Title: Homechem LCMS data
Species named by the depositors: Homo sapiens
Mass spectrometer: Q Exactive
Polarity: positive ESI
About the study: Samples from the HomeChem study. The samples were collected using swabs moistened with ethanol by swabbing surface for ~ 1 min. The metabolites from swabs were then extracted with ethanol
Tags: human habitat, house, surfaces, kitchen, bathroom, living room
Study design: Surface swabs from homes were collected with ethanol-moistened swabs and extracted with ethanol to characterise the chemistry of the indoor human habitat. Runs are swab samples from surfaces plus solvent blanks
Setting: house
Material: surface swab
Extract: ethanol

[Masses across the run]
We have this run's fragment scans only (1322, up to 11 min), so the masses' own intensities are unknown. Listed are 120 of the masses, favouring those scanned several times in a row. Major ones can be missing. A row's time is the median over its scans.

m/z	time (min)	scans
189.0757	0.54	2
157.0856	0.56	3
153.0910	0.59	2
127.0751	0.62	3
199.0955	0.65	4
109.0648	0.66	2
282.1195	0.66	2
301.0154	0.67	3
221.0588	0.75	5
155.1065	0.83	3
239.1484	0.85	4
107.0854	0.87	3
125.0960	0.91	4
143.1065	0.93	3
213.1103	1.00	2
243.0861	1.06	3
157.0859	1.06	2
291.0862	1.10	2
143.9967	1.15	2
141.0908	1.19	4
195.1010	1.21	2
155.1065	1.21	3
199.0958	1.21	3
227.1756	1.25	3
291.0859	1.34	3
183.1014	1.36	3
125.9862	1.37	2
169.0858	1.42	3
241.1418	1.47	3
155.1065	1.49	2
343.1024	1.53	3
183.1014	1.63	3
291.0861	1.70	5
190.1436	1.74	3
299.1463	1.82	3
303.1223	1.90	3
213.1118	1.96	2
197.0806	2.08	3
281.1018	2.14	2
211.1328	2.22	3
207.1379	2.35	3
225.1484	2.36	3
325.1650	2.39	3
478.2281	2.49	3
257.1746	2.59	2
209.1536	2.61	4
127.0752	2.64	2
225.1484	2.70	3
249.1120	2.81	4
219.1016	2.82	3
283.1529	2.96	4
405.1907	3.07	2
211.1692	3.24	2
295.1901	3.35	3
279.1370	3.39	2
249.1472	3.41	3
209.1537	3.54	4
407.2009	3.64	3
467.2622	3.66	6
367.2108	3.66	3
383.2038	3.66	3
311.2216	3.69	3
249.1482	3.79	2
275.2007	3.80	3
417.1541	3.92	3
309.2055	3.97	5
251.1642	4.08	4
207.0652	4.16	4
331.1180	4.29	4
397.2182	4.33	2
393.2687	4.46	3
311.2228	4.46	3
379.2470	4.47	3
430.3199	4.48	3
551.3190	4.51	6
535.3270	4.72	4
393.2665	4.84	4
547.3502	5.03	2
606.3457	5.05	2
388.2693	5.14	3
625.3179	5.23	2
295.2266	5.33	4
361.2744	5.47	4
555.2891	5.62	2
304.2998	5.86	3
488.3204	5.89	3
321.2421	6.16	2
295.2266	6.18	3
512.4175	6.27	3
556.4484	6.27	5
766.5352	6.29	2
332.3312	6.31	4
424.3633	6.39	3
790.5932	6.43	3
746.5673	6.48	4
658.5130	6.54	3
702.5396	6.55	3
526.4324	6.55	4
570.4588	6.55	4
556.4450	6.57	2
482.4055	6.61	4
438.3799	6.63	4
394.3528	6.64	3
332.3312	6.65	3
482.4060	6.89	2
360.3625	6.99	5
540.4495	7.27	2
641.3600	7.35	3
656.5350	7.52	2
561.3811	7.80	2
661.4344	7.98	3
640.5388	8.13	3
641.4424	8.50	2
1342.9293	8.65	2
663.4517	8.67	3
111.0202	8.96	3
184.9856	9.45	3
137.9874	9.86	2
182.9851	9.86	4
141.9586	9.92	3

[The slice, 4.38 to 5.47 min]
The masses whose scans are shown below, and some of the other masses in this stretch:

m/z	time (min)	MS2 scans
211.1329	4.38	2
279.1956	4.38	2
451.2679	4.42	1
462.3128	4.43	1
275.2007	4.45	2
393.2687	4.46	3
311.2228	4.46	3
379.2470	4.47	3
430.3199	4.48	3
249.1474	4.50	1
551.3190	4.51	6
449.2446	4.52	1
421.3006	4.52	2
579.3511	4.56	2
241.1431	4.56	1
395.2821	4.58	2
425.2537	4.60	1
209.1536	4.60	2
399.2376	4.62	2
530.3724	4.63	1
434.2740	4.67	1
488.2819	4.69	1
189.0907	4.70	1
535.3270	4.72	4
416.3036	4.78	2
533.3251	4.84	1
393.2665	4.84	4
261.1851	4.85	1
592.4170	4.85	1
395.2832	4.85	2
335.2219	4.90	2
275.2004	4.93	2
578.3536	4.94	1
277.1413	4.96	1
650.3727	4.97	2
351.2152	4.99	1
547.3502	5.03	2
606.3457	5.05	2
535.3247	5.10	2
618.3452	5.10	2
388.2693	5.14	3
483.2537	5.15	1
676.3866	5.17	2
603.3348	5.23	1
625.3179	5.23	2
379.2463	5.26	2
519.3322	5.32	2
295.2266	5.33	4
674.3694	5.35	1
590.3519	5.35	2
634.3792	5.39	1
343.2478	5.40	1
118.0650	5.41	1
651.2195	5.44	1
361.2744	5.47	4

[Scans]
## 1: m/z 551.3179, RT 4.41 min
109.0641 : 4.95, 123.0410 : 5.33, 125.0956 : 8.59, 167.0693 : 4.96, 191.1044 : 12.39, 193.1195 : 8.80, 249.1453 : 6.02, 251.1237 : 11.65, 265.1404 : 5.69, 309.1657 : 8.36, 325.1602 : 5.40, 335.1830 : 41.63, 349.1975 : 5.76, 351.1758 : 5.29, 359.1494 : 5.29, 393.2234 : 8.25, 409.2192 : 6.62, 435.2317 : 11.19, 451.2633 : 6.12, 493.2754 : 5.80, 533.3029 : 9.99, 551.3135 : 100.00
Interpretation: Low-mass fragments fit 125.0956 C8H13O+.

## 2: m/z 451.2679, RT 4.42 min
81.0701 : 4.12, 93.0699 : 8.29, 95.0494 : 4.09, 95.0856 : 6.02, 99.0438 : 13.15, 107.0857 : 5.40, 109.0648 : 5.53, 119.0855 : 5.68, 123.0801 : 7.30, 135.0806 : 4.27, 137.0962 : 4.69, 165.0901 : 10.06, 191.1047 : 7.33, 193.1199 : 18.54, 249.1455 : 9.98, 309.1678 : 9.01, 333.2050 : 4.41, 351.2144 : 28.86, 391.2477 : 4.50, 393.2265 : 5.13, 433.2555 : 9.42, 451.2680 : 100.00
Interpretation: Losses from the precursor: C2H4O2 to 391.2477. Low-mass fragments fit 123.0801 C8H11O+, 119.0855 C9H11+, 99.0438 C5H7O2+, 95.0856 C7H11+, 93.0699 C7H9+. Tentative formulas, best first: C23H40NaO7+, score 0.31; C24H36N4NaO3+, score 0.09.

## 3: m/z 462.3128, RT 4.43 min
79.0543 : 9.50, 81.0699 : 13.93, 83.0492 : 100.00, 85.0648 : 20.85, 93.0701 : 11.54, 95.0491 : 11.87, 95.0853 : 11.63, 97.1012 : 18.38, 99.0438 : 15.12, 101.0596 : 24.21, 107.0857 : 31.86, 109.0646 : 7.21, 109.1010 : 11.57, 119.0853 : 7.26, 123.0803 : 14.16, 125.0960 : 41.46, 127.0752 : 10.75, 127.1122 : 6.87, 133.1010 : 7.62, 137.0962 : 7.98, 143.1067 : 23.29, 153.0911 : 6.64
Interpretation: Low-mass fragments fit 143.1067 C8H15O2+, 125.0960 C8H13O+, 107.0857 C8H11+, 101.0596 C5H9O2+, 83.0492 C5H7O+. Tentative formulas, best first: C27H45NO3P+, score 0.25.

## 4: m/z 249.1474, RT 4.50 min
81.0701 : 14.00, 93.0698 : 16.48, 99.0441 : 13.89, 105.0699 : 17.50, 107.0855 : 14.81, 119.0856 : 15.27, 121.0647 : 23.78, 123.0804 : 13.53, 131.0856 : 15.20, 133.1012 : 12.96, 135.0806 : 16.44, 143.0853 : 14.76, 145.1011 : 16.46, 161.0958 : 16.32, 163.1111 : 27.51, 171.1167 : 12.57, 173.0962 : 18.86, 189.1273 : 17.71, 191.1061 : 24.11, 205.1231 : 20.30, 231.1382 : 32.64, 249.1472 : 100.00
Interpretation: Losses from the precursor: C2H4O2 to 189.1273. Composition C15H21O3+; not identified further. This scan alone may not settle the call. (p = 0.98)

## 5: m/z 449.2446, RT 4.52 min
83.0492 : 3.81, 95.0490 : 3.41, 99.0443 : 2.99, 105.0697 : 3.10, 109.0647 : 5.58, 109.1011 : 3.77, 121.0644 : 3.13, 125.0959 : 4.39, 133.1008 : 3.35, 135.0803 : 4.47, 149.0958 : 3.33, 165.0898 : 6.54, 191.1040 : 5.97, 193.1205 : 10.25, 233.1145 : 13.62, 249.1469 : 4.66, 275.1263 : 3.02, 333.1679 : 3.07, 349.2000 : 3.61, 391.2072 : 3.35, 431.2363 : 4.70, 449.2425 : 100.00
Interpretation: Low-mass fragments fit 135.0803 C9H11O+, 125.0959 C8H13O+, 109.1011 C8H13+, 109.0647 C7H9O+, 83.0492 C5H7O+.

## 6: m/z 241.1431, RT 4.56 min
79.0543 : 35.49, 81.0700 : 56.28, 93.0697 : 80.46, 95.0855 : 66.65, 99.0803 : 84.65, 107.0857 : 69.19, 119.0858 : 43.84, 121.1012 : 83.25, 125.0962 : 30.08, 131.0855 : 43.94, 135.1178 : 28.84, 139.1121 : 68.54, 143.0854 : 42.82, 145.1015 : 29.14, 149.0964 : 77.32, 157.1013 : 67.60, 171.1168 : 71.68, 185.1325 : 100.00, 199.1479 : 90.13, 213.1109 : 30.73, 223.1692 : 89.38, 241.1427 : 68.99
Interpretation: Losses from the precursor: C2H4 to 213.1109, C6H10O4 to 95.0855. Tentative composition C13H21O4+. This scan alone may not settle the call. (p = 0.79)

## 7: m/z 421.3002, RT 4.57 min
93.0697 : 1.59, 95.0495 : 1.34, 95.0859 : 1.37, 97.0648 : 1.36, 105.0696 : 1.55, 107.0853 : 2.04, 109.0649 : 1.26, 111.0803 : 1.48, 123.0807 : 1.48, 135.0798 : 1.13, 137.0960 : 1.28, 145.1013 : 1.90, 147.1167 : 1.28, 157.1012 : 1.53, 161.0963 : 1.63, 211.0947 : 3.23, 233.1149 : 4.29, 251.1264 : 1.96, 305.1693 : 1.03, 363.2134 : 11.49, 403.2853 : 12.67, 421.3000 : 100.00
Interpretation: Low-mass fragments fit 157.1012 C12H13+, 145.1013 C11H13+, 107.0853 C8H11+, 105.0696 C8H9+, 93.0697 C7H9+.

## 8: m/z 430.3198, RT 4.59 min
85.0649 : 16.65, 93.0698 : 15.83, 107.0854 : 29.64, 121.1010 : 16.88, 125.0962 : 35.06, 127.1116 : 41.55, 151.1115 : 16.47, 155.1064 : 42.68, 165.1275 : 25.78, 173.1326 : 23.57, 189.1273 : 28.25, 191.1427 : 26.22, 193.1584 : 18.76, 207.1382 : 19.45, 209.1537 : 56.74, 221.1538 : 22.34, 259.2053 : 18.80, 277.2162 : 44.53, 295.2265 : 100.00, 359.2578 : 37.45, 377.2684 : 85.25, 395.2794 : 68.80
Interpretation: Low-mass fragments fit 165.1275 C11H17O+, 155.1064 C9H15O2+, 127.1116 C8H15O+, 125.0962 C8H13O+, 107.0854 C8H11+.

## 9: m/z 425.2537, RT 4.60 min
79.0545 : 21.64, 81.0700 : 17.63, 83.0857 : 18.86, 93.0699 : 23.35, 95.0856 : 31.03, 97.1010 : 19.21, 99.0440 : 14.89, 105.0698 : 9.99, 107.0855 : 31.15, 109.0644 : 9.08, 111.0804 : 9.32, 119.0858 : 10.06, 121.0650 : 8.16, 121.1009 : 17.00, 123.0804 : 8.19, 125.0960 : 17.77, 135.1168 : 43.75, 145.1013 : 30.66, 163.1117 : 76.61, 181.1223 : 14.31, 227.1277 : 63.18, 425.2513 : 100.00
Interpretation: Peaks explained: 227.1277 C12H19O4+, 163.1117 C11H15O+, 135.1168 C10H15+. Ion C23H37O7+, likely [M+H]+ of C23H36O7; structure open. (p = 0.76)

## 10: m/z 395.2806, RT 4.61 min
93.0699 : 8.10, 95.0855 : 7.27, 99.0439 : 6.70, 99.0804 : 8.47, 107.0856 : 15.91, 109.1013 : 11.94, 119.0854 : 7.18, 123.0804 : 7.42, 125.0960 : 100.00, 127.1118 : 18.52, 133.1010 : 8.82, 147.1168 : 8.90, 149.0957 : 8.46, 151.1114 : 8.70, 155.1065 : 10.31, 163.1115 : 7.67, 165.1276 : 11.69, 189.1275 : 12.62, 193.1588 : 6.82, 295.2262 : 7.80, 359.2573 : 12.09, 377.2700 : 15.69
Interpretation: Losses from the precursor: H2O to 377.2700. Low-mass fragments fit 165.1276 C11H17O+, 127.1118 C8H15O+, 125.0960 C8H13O+, 109.1013 C8H13+, 107.0856 C8H11+. Tentative formulas, best first: C24H35N4O+, score 0.45. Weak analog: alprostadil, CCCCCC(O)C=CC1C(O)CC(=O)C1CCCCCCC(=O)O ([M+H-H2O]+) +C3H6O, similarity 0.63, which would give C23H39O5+.

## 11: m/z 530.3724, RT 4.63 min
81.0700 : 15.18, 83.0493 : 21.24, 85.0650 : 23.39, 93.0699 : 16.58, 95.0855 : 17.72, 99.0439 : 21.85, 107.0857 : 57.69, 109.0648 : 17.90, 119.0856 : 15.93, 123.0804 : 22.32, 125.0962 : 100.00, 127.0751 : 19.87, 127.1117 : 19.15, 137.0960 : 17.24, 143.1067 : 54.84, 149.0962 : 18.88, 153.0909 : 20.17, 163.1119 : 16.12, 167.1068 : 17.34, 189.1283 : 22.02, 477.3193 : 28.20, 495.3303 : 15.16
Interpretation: Low-mass fragments fit 143.1067 C8H15O2+, 125.0962 C8H13O+, 123.0804 C8H11O+, 107.0857 C8H11+, 85.0650 C5H9O+.

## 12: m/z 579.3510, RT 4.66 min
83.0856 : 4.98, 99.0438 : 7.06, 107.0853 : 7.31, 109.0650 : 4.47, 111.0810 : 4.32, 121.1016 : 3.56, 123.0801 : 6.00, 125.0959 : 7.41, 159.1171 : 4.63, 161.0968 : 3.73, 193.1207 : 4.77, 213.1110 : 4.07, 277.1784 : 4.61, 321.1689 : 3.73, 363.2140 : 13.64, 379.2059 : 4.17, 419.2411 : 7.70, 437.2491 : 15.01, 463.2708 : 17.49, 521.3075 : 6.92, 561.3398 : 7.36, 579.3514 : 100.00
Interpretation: Losses from the precursor: H2O to 561.3398. Tentative composition C32H51O9+. This scan alone may not settle the call.

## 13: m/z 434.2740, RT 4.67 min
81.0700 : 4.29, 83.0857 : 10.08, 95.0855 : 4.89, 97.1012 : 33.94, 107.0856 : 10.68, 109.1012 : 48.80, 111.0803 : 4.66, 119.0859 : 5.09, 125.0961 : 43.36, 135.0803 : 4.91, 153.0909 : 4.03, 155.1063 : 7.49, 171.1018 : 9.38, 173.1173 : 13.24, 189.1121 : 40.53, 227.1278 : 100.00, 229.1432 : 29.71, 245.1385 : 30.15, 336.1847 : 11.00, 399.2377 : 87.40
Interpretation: Losses from the precursor: H2O + NH3 to 399.2377. Peaks explained: 399.2377 C21H35O7+, 227.1278 C12H19O4+, 109.1012 C8H13+. Ion C21H40NO8+, likely [M+NH4]+ of C21H36O8; structure open. (p = 0.97)

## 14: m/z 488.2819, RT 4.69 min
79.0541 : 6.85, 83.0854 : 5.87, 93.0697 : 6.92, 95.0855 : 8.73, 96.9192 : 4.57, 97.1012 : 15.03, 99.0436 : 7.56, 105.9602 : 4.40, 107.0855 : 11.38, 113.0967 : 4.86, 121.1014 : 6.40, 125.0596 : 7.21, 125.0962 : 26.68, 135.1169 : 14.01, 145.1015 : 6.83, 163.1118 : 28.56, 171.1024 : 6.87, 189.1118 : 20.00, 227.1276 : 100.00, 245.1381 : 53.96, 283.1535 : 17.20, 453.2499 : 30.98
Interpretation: Low-mass fragments fit 163.1118 C11H15O+, 135.1169 C10H15+, 125.0962 C8H13O+, 107.0855 C8H11+, 97.1012 C7H13+.

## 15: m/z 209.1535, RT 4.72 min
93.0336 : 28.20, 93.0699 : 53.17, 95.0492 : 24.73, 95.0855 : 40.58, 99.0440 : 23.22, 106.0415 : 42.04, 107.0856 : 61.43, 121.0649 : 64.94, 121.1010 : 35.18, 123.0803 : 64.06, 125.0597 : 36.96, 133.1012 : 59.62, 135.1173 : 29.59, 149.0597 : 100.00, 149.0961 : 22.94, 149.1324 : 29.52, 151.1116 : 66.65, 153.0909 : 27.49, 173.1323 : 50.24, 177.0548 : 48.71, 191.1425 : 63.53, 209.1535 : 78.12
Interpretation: Losses from the precursor: H2O to 191.1425, 2 H2O to 173.1323, C4H8 to 153.0909, C2H4O2 to 149.1324. Peaks explained: 191.1425 C13H19O+, 151.1116 C10H15O+, 123.0803 C8H11O+, 121.0649 C8H9O+. Ion C13H21O2+, likely [M+H]+ of C13H20O2; structure open. (p = 0.85).
Structure candidates for C13H20O2 [M+H]+, most likely first: CC(=O)C=CC12OC1(C)CCCC2(C)C: 0.17; hydroxy-beta-ionone, CC(=O)C=CC1=C(C)CC(O)CC1(C)C: 0.09; CC12CCC3(O1)C(C)(C)CC=CC3(C)O2: 0.03; other: 0.71

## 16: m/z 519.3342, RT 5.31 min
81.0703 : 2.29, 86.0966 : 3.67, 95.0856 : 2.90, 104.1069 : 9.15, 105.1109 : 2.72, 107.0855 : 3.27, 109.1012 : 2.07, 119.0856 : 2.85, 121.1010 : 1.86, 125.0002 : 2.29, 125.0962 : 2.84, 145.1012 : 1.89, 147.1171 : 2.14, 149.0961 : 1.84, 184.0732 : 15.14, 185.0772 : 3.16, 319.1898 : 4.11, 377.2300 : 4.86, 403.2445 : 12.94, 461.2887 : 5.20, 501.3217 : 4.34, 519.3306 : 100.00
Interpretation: Low-mass fragments fit 119.0856 C9H11+, 107.0855 C8H11+, 104.1069 C5H14NO+, 95.0856 C7H11+, 86.0966 C5H12N+.

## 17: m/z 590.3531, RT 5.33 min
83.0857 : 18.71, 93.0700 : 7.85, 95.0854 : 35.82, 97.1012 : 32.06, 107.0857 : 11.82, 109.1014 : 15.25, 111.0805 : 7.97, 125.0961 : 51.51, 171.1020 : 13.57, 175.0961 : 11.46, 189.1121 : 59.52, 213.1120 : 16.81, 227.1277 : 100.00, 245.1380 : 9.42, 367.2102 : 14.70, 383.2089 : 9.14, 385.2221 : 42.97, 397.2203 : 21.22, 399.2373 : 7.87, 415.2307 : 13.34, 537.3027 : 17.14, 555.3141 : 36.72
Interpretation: Low-mass fragments fit 125.0961 C8H13O+, 109.1014 C8H13+, 97.1012 C7H13+, 95.0854 C7H11+, 83.0857 C6H11+.

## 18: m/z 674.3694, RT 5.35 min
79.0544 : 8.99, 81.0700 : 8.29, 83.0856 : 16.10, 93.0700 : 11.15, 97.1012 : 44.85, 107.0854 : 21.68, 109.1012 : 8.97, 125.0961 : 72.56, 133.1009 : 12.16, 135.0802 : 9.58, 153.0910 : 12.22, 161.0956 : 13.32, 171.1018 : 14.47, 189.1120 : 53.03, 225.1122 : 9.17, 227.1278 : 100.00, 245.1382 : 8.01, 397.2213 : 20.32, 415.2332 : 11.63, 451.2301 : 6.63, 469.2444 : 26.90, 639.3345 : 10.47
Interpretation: Low-mass fragments fit 171.1018 C9H15O3+, 125.0961 C8H13O+, 107.0854 C8H11+, 97.1012 C7H13+, 83.0856 C6H11+. Tentative formulas, best first: C40H52NO8+, score 0.32.

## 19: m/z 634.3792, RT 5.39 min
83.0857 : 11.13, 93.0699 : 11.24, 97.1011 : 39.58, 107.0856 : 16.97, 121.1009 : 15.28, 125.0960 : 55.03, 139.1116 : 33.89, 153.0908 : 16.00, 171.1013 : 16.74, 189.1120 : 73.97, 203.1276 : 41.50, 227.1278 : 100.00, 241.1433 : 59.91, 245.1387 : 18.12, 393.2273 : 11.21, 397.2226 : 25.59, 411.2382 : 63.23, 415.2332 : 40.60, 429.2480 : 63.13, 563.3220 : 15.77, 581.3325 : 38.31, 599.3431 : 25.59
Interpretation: Losses from the precursor: H2O + NH3 to 599.3431. Assigned ions: 429.2480 C22H37O8+, 411.2382 C22H35O7+, 227.1278 C12H19O4+, 189.1120 C9H17O4+. Tentative composition C31H56NO12+.

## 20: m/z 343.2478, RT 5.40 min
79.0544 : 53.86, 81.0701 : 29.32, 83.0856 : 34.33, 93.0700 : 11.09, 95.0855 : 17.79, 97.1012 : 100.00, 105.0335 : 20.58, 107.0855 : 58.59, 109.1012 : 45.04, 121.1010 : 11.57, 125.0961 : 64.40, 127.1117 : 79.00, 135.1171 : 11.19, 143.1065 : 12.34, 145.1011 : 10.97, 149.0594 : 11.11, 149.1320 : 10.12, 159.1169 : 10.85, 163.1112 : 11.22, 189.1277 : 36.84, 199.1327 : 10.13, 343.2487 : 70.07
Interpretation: Peaks explained: 127.1117 C8H15O+, 125.0961 C8H13O+, 109.1012 C8H13+, 107.0855 C8H11+, 97.1012 C7H13+, 79.0544 C6H7+. Tentative composition C19H35O5+.

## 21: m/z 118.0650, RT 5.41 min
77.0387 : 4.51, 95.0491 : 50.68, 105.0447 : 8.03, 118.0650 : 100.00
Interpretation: Tentative composition C8H8N+.

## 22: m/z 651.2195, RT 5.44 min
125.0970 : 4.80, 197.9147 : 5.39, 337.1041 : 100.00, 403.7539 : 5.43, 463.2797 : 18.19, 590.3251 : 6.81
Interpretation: Tentative composition C36H36NaO10+. This scan alone may not settle the call. (p = 0.75)

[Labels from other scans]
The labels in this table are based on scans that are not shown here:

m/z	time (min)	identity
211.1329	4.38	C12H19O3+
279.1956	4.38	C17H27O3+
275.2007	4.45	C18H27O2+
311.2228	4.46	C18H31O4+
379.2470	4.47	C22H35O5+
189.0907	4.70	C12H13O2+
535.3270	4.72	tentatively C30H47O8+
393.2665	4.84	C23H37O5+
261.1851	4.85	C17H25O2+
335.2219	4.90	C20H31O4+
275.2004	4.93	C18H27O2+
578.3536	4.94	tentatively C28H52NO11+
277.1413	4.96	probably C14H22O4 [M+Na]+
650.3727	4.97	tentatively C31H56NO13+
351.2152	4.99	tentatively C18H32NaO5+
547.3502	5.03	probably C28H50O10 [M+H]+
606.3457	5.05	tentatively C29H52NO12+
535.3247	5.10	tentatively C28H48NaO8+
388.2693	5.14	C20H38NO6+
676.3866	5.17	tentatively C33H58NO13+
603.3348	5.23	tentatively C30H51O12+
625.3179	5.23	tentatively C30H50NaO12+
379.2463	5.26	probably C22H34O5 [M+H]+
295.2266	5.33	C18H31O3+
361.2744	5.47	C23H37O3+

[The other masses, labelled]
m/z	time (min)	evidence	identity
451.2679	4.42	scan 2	not assigned
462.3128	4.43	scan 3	not assigned
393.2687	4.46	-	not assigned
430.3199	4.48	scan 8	not assigned
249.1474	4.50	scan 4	probably C15H21O3+
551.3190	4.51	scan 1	not assigned
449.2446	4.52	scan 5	not assigned
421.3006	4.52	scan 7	not assigned
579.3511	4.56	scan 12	tentatively C32H51O9+
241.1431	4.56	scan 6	tentatively C13H21O4+
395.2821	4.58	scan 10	not assigned
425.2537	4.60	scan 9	probably C23H36O7 [M+H]+
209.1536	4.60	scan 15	probably C13H20O2 [M+H]+
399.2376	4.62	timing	probably [M+H-H2O]+ of the molecule that gives 434.2740 (C21H36O8)
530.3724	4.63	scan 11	not assigned
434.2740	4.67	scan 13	probably C21H36O8 [M+NH4]+
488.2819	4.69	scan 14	not assigned
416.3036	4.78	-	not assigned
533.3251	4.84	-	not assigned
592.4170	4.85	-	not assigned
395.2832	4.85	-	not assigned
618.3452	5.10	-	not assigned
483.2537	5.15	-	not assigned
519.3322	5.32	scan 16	not assigned
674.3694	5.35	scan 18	not assigned
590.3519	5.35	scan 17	not assigned
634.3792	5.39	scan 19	tentatively C31H56NO12+
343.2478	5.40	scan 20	tentatively C19H35O5+
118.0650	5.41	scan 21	tentatively C8H8N+
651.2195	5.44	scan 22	tentatively C36H36NaO10+

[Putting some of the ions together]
- At 4.67 min, 2 masses probably come from one molecule, C21H36O8: 434.2740 [M+NH4]+ and 399.2376 [M+H-H2O]+.